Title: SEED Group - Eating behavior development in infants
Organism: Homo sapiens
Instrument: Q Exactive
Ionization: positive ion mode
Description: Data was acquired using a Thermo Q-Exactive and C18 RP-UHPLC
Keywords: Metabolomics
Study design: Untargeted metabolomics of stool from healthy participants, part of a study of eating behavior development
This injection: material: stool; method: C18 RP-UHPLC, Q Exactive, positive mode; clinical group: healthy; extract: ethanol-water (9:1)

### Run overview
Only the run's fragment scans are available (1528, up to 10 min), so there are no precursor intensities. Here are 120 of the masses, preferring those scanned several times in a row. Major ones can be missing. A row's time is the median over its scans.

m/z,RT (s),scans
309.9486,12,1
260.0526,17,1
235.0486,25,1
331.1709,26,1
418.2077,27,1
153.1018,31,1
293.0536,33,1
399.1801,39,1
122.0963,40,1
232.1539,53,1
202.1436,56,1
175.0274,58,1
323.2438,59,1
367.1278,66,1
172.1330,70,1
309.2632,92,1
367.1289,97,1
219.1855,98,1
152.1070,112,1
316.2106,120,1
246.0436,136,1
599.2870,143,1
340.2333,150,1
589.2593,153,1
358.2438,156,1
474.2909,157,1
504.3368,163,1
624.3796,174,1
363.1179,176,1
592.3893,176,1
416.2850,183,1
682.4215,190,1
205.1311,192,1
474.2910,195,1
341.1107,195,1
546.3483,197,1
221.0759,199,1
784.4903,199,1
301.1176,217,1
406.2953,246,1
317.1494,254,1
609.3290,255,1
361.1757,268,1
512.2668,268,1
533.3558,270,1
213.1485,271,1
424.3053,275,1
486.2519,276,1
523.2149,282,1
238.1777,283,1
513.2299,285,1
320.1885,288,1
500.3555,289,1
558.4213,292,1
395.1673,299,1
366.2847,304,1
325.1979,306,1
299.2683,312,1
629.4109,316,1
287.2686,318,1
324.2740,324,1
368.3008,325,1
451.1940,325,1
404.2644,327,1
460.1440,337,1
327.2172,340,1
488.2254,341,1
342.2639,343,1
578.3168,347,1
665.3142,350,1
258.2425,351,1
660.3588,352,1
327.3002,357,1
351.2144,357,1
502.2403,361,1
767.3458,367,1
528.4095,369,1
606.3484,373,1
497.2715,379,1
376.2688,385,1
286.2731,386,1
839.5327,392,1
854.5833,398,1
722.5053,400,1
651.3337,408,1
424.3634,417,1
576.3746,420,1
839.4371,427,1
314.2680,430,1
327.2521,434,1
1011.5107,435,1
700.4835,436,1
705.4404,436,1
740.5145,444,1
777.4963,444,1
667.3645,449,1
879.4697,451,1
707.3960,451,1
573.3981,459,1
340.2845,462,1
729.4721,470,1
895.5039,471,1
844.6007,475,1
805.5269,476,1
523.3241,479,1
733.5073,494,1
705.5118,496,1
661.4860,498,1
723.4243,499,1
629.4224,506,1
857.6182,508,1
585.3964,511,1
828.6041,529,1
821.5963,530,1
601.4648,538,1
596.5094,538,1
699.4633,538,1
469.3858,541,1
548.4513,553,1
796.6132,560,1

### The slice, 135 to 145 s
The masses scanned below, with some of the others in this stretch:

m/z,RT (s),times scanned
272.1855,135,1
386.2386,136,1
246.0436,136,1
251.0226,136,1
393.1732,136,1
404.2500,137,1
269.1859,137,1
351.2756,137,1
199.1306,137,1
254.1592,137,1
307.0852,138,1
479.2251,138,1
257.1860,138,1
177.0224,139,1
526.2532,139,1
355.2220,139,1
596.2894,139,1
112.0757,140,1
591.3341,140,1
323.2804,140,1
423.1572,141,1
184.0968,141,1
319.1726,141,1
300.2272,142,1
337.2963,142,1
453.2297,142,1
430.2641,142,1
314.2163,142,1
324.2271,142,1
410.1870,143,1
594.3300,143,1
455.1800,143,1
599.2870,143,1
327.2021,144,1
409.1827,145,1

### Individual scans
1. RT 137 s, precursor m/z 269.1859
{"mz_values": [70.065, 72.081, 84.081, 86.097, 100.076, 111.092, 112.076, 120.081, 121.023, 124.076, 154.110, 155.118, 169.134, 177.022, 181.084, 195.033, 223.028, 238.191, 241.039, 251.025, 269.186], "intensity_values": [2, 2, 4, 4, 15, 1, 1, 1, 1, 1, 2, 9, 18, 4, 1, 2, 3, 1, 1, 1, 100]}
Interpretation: Tentative composition C14H25N2O3+. (p = 0.77).
Peak formulas, by exact mass: m/z 269.186 C14H25N2O3+ precursor; m/z 169.134 C9H17N2O+; m/z 155.118 C8H15N2O+; m/z 124.076 C7H10NO+; m/z 120.081 C8H10N+; m/z 112.076 C6H10NO+; m/z 111.092 C6H11N2+; m/z 100.076 C5H10NO+; m/z 86.097 C5H12N+; m/z 84.081 C5H10N+; m/z 72.081 C4H10N+; m/z 70.065 C4H8N+

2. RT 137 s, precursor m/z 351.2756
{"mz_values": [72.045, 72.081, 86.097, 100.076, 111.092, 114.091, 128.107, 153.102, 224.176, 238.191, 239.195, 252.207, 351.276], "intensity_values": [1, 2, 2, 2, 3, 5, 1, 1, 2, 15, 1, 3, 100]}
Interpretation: Candidate ion formulas, none certain: C19H35N4O2+ 0.62. Top candidate: [M+H]+ of C19H34N4O2. Assuming C19H35N4O2+: assigned product ions: 252.207 C14H26N3O+, 238.191 C13H24N3O+, 224.176 C12H22N3O+, 153.102 C8H13N2O+, 128.107 C7H14NO+, 114.091 C6H12NO+, 111.092 C6H11N2+, 100.076 C5H10NO+, 86.097 C5H12N+, 72.081 C4H10N+, 72.045 C3H6NO+.

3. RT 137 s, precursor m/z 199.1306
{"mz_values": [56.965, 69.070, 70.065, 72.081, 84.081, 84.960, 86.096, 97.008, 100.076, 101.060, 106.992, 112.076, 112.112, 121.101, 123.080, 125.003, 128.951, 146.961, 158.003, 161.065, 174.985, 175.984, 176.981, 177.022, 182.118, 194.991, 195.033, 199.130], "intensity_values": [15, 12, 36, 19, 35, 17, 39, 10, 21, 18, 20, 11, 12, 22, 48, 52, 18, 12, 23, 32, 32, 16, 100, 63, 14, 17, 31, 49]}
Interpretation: Small ions: 123.080 C8H11O+.

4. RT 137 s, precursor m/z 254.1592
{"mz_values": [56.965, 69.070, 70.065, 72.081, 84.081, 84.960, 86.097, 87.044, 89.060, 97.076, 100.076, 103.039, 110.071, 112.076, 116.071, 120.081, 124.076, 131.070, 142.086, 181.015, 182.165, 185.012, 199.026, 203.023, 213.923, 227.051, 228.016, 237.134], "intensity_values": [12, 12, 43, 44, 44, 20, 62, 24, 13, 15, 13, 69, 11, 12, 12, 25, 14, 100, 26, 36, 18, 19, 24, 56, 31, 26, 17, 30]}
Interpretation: Composition C10H24NO6+; not identified further. This ion alone may not settle the call. (p = 0.92).
Peak formulas, by exact mass: m/z 237.134 C10H21O6+ loss of NH3; m/z 131.070 C6H11O3+; m/z 103.039 C4H7O3+; m/z 89.060 C4H9O2+; m/z 87.044 C4H7O2+; m/z 69.070 C5H9+

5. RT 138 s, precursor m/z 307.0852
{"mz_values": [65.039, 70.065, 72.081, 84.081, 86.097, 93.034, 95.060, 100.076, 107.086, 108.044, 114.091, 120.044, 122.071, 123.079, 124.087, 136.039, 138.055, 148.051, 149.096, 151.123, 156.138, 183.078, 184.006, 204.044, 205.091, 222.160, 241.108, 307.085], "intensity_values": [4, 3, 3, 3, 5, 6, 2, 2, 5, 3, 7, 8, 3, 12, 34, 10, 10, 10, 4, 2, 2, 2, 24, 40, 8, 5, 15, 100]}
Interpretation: [M+H]+ of C13H14N4O3S, probably Cc1cc(C)nc(NS(=O)(=O)c2ccc(NC=O)cc2)n1. (p = 0.71). Class: Benzene and substituted derivatives.
Peak formulas, by exact mass: m/z 307.085 C13H15N4O3S+ precursor; m/z 241.108 C13H13N4O+ loss of H2O2S; m/z 205.091 C12H15NS+•; m/z 204.044 C6H10N3O3S+; m/z 184.006 C7H6NO3S+ (piece *S(=O)(=O)c1ccc(NC=O)cc1); m/z 149.096 C10H13O+; m/z 148.051 C7H6N3O+; m/z 138.055 C7H8NO2+; m/z 136.039 C7H6NO2+; m/z 124.087 C6H10N3+ (piece *Nc1nc(C)cc(C)n1); m/z 123.079 C6H9N3+•; m/z 122.071 C6H8N3+ (piece *Nc1nc(C)cc(C)n1); m/z 120.044 C7H6NO+ (piece *c1ccc(NC=O)cc1); m/z 108.044 C6H6NO+; m/z 107.086 C8H11+; m/z 100.076 C5H10NO+; m/z 95.060 C5H7N2+; m/z 93.034 C6H5O+; m/z 84.081 C5H10N+; m/z 72.081 C4H10N+; m/z 70.065 C4H8N+; m/z 65.039 C5H5+
Ranked candidates for C13H14N4O3S [M+H]+: Cc1cc(C)nc(NS(=O)(=O)c2ccc(NC=O)cc2)n1 71%; something else 29%

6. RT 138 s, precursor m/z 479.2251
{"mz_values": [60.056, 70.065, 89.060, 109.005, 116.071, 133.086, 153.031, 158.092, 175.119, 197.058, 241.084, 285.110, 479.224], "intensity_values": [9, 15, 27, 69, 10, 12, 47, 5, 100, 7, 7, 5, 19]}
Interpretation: Small ions: 158.092 C6H12N3O2+, 116.071 C5H10NO2+, 89.060 C4H9O2+, 70.065 C4H8N+. Commonly read as 89.060 (polyethylene glycol unit), though other structures fit.

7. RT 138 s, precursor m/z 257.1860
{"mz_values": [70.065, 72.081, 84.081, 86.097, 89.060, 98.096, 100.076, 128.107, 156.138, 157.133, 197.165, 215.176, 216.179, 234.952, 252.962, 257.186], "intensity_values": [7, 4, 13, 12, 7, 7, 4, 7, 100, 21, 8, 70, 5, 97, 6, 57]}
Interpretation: Composition C13H25N2O3+; not identified further. (p = 0.99).
Peak formulas, by exact mass: m/z 257.186 C13H25N2O3+ precursor; m/z 215.176 C11H23N2O2+ loss of C2H2O; m/z 197.165 C11H21N2O+ loss of C2H4O2; m/z 157.133 C8H17N2O+; m/z 156.138 C9H18NO+; m/z 128.107 C7H14NO+; m/z 100.076 C5H10NO+; m/z 98.096 C6H12N+; m/z 86.097 C5H12N+; m/z 84.081 C5H10N+; m/z 72.081 C4H10N+; m/z 70.065 C4H8N+

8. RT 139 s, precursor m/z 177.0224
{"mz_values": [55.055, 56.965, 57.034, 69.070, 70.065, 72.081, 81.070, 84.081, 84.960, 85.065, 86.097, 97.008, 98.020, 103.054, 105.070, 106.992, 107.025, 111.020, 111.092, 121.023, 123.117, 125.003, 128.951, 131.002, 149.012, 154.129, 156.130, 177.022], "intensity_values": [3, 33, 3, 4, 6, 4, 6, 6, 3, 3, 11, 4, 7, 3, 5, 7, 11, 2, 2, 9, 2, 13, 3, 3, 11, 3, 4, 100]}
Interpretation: Reads as calcium adduct ion (CaC8H9O2+). (p = 0.55)

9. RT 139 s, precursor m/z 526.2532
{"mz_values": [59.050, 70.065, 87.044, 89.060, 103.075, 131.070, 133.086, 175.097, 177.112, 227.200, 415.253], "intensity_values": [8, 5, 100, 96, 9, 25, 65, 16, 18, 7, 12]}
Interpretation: Small ions: 131.070 C6H11O3+, 103.075 C5H11O2+, 89.060 C4H9O2+, 87.044 C4H7O2+, 70.065 C4H8N+, 59.050 C3H7O+. Commonly read as 89.060 (polyethylene glycol unit), though other structures fit.

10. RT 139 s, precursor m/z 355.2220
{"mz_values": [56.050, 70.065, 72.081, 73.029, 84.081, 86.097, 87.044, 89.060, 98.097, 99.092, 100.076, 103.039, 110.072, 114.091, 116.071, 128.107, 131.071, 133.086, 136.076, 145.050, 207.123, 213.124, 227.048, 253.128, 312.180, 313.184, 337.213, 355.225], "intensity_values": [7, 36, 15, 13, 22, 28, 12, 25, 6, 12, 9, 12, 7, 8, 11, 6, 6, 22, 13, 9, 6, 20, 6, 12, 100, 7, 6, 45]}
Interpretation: Tentative composition C18H31N2O5+. (p = 0.66).
Peak formulas, by exact mass: m/z 355.225 C18H31N2O5+ precursor; m/z 337.213 C18H29N2O4+ loss of H2O; m/z 312.180 C16H26NO5+ loss of C2H5N; m/z 213.124 C10H17N2O3+; m/z 207.123 C9H19O5+; m/z 145.050 C6H9O4+; m/z 136.076 C8H10NO+; m/z 131.071 C6H11O3+; m/z 128.107 C7H14NO+; m/z 116.071 C5H10NO2+; m/z 114.091 C6H12NO+; m/z 103.039 C4H7O3+; m/z 100.076 C5H10NO+; m/z 99.092 C5H11N2+; m/z 98.097 C6H12N+; m/z 87.044 C4H7O2+; m/z 86.097 C5H12N+; m/z 84.081 C5H10N+; m/z 73.029 C3H5O2+; m/z 72.081 C4H10N+; m/z 70.065 C4H8N+; m/z 56.050 C3H6N+

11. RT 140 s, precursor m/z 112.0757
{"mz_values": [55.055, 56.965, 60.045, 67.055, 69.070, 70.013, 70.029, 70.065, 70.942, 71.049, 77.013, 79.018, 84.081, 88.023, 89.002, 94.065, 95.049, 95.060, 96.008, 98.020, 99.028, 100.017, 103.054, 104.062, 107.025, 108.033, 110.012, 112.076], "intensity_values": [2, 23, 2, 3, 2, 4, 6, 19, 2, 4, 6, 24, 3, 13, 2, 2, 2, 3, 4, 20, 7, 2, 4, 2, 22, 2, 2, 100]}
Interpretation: Composition C6H10NO+; not identified further.

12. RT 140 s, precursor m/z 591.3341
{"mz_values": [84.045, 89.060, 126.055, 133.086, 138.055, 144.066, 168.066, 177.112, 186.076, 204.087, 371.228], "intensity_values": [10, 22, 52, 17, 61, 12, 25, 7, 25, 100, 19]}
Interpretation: C24H51N2O14+; most likely C24H47NO14 as [M+NH4]+. No structure assigned. (p = 0.91).
Peak formulas, by exact mass: m/z 371.228 C16H35O9+; m/z 204.087 C8H14NO5+; m/z 186.076 C8H12NO4+; m/z 177.112 C8H17O4+; m/z 168.066 C8H10NO3+; m/z 144.066 C6H10NO3+; m/z 138.055 C7H8NO2+; m/z 126.055 C6H8NO2+; m/z 89.060 C4H9O2+; m/z 84.045 C4H6NO+
Ranked candidates for C24H47NO14 [M+NH4]+: CC(=O)NC1C(OCCOCCOCCOCCOCCOCCOCCOCCO)OC(CO)C(O)C1O (in silico) 16%; something else 84%

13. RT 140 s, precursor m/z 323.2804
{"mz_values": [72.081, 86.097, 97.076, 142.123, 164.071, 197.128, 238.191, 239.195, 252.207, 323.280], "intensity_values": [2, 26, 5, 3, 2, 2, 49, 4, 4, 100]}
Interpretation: Tentative composition C18H35N4O+. (p = 0.53).
Peak formulas, by exact mass: m/z 323.280 C18H35N4O+ precursor; m/z 252.207 C14H26N3O+ loss of C4H9N; m/z 238.191 C13H24N3O+ loss of C5H11N; m/z 142.123 C8H16NO+; m/z 97.076 C5H9N2+; m/z 86.097 C5H12N+; m/z 72.081 C4H10N+

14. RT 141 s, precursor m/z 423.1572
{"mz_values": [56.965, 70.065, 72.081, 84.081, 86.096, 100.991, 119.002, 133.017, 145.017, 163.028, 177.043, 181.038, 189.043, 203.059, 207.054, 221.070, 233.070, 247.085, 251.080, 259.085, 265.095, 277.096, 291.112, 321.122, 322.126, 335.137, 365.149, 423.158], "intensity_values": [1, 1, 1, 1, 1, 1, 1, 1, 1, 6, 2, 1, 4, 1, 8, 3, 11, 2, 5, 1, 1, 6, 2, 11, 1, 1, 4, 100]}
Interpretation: Likely metal adduct ion. (p = 0.51)

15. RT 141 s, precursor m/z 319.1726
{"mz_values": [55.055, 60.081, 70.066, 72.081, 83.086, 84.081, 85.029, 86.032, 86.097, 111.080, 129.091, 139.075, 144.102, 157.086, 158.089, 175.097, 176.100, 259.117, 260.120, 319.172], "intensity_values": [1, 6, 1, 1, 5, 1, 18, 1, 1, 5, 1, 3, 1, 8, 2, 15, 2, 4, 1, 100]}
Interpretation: Tentatively hexaethylene glycol monomethyl ether, COCCOCCOCCOCCOCCOCCO (C13H28O7, [M+Na]+). (p = 0.64). Class: Organooxygen compounds. This ion alone may not settle the call.
Peak formulas, by exact mass: m/z 319.172 C13H28NaO7+ precursor; m/z 175.097 C8H15O4+; m/z 157.086 C8H13O3+; m/z 139.075 C8H11O2+; m/z 129.091 C7H13O2+; m/z 111.080 C7H11O+; m/z 85.029 C4H5O2+; m/z 83.086 C6H11+; m/z 55.055 C4H7+

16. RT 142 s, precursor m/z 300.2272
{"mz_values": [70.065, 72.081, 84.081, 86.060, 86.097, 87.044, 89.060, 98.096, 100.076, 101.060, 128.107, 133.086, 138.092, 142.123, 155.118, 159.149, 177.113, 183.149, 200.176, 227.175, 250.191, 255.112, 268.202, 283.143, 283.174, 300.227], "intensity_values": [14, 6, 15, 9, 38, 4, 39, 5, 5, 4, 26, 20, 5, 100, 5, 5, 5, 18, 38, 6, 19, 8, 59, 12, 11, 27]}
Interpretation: Candidate ion formulas, none certain: C15H30N3O3+ 0.28. Losses from the precursor: CH4O to 268.202. Small ions: 159.149 C8H19N2O+, 155.118 C8H15N2O+, 142.123 C8H16NO+, 128.107 C7H14NO+, 100.076 C5H10NO+, 89.060 C4H9O2+, 86.097 C5H12N+, 86.060 C4H8NO+, 84.081 C5H10N+, 72.081 C4H10N+, 70.065 C4H8N+. Commonly read as 89.060 (polyethylene glycol unit), 86.097 (leucine or isoleucine immonium), 84.081 (lysine or pipecolate immonium), though other structures fit.

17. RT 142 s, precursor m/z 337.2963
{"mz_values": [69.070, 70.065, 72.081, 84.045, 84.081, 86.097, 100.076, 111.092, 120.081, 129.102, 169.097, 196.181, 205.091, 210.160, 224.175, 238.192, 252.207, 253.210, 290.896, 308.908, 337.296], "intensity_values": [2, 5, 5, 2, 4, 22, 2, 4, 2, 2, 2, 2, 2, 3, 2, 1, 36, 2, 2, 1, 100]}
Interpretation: Candidate ion formulas, none certain: C19H37N4O+ 0.31. Small ions: 129.102 C6H13N2O+, 120.081 C8H10N+, 111.092 C6H11N2+, 86.097 C5H12N+, 84.081 C5H10N+, 84.045 C4H6NO+, 72.081 C4H10N+, 70.065 C4H8N+. Commonly read as 86.097 (leucine or isoleucine immonium), though other structures fit.

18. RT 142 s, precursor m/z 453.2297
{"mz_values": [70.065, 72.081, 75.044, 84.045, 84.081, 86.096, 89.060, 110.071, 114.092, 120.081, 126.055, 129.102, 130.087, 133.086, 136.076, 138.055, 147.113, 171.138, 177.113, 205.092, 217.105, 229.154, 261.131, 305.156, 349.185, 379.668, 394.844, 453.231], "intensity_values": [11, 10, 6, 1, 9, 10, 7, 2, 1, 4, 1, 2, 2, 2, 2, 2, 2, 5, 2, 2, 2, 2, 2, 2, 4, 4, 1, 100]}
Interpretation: Candidate ion formulas, none certain: C16H33N6O9+ 0.09. Small ions: 171.138 C10H19O2+, 147.113 C6H15N2O2+, 138.055 C7H8NO2+, 136.076 C8H10NO+, 130.087 C6H12NO2+, 129.102 C6H13N2O+, 126.055 C6H8NO2+, 120.081 C8H10N+, 114.092 C6H12NO+, 110.071 C5H8N3+, 89.060 C4H9O2+, 86.096 C5H12N+, 84.081 C5H10N+, 84.045 C4H6NO+, 75.044 C3H7O2+, 72.081 C4H10N+, 70.065 C4H8N+. Commonly read as 136.076 (tyrosine immonium), 120.081 (phenylalanine immonium), 89.060 (polyethylene glycol unit), though other structures fit.

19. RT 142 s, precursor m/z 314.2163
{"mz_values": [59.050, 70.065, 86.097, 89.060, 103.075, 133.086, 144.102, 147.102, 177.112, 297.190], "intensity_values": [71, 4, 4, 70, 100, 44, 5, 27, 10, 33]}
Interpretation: Appears at about the same time as scan 15, and together they fit one molecule, C13H28O7, as [M+Na]+ there and [M+NH4]+ here. [M+NH4]+ of C13H28O7, probably hexaethylene glycol monomethyl ether, COCCOCCOCCOCCOCCOCCO. (p = 0.78).
Peak formulas, by exact mass: m/z 297.190 C13H29O7+ loss of NH3; m/z 147.102 C7H15O3+ (piece *CCOCCOCCOC); m/z 103.075 C5H11O2+ (piece *CCOCCOC); m/z 89.060 C4H9O2+; m/z 59.050 C3H7O+
Ranked candidates for C13H28O7 [M+NH4]+: hexaethylene glycol monomethyl ether, COCCOCCOCCOCCOCCOCCO 78%; something else 22%

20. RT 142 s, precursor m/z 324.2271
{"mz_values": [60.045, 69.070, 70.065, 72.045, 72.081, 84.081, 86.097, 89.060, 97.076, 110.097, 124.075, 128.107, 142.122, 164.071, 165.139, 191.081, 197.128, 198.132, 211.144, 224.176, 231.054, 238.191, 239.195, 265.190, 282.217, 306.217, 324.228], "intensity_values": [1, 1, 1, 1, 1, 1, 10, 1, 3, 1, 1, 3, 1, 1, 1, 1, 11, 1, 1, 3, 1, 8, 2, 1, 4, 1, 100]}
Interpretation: Candidate ion formulas, none certain: C17H30N3O3+ 0.83. Top candidate: [M+H]+ of C17H29N3O3. Assuming C17H30N3O3+: assigned product ions: 306.217 C17H28N3O2+, 282.217 C15H28N3O2+, 265.190 C15H25N2O2+, 238.191 C13H24N3O+, 224.176 C12H22N3O+, 211.144 C11H19N2O2+, 197.128 C10H17N2O2+, 165.139 C10H17N2+, 164.071 C9H10NO2+, 142.122 C8H16NO+, 128.107 C7H14NO+, 124.075 C7H10NO+, 110.097 C7H12N+, 97.076 C5H9N2+, 86.097 C5H12N+, 84.081 C5H10N+, 72.081 C4H10N+, 72.045 C3H6NO+, 70.065 C4H8N+, 69.070 C5H9+, 60.045 C2H6NO+. Losses from the precursor: H2O to 306.217, C2H2O to 282.217.

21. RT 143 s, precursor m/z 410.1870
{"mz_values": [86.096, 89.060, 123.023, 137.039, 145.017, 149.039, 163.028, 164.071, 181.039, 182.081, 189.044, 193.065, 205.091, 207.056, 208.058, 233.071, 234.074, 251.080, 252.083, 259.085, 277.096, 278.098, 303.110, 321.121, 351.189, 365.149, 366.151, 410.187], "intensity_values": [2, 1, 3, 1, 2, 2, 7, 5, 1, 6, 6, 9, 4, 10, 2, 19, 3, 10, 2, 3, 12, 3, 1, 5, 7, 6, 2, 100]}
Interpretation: Small ions: 89.060 C4H9O2+, 86.096 C5H12N+.

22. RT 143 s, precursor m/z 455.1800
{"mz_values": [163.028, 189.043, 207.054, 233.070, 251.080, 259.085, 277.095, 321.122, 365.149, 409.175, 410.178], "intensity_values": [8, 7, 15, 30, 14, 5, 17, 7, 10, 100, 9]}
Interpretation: Likely metal adduct ion. (p = 0.56)

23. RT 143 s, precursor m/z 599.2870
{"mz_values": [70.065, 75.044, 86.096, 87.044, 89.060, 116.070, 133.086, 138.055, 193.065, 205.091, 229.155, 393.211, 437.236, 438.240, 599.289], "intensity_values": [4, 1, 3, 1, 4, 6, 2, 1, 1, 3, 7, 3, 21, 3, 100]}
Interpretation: Losses from the precursor: C6H10O5 to 437.236. Small ions: 116.070 C5H10NO2+, 89.060 C4H9O2+, 87.044 C4H7O2+, 86.096 C5H12N+, 70.065 C4H8N+. Commonly read as 89.060 (polyethylene glycol unit), 86.096 (leucine or isoleucine immonium), 70.065 (proline immonium), though other structures fit.

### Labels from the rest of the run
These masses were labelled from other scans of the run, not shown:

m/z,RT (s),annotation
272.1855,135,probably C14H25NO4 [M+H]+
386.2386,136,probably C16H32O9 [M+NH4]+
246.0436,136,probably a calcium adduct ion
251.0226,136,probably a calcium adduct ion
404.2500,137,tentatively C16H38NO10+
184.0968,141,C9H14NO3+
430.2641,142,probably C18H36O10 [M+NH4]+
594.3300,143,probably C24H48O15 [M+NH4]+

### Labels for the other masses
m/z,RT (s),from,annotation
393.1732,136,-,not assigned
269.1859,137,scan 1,tentatively C14H25N2O3+
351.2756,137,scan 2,not assigned
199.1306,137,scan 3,not assigned
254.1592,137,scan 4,probably C10H24NO6+
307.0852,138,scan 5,"likely Cc1cc(C)nc(NS(=O)(=O)c2ccc(NC=O)cc2)n1, C13H14N4O3S [M+H]+"
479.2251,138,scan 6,not assigned
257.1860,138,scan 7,C13H25N2O3+
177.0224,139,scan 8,probably a calcium adduct ion
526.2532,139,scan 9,not assigned
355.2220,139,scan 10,tentatively C18H31N2O5+
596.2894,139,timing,probably [M+Na]+ of the molecule that gives 591.3341 (C24H47NO14)
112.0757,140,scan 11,probably C6H10NO+
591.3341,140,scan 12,probably C24H47NO14 [M+NH4]+
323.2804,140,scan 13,tentatively C18H35N4O+
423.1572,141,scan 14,probably a metal adduct ion
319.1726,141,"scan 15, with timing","probably [M+Na]+ of the molecule that gives 314.2163 (likely hexaethylene glycol monomethyl ether), usually a lab contaminant"
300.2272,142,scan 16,not assigned
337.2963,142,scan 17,not assigned
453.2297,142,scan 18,not assigned
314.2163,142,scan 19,"likely hexaethylene glycol monomethyl ether, C13H28O7 [M+NH4]+, usually a lab contaminant"
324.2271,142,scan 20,not assigned
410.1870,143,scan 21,not assigned
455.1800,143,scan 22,probably a metal adduct ion
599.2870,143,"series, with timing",probably [M+Na]+ of the molecule that gives 594.3300 (C24H48O15)
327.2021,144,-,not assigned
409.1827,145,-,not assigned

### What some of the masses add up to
- At 140 s, 2 masses probably come from one molecule, C24H47NO14: 591.3341 [M+NH4]+ and 596.2894 [M+Na]+.
- At 142 s, 2 masses probably come from one molecule, likely hexaethylene glycol monomethyl ether (C13H28O7), usually a lab contaminant: 314.2163 [M+NH4]+ and 319.1726 [M+Na]+.
- At 143 s, 2 masses probably come from one molecule, C24H48O15: 594.3300 [M+NH4]+ and 599.2870 [M+Na]+.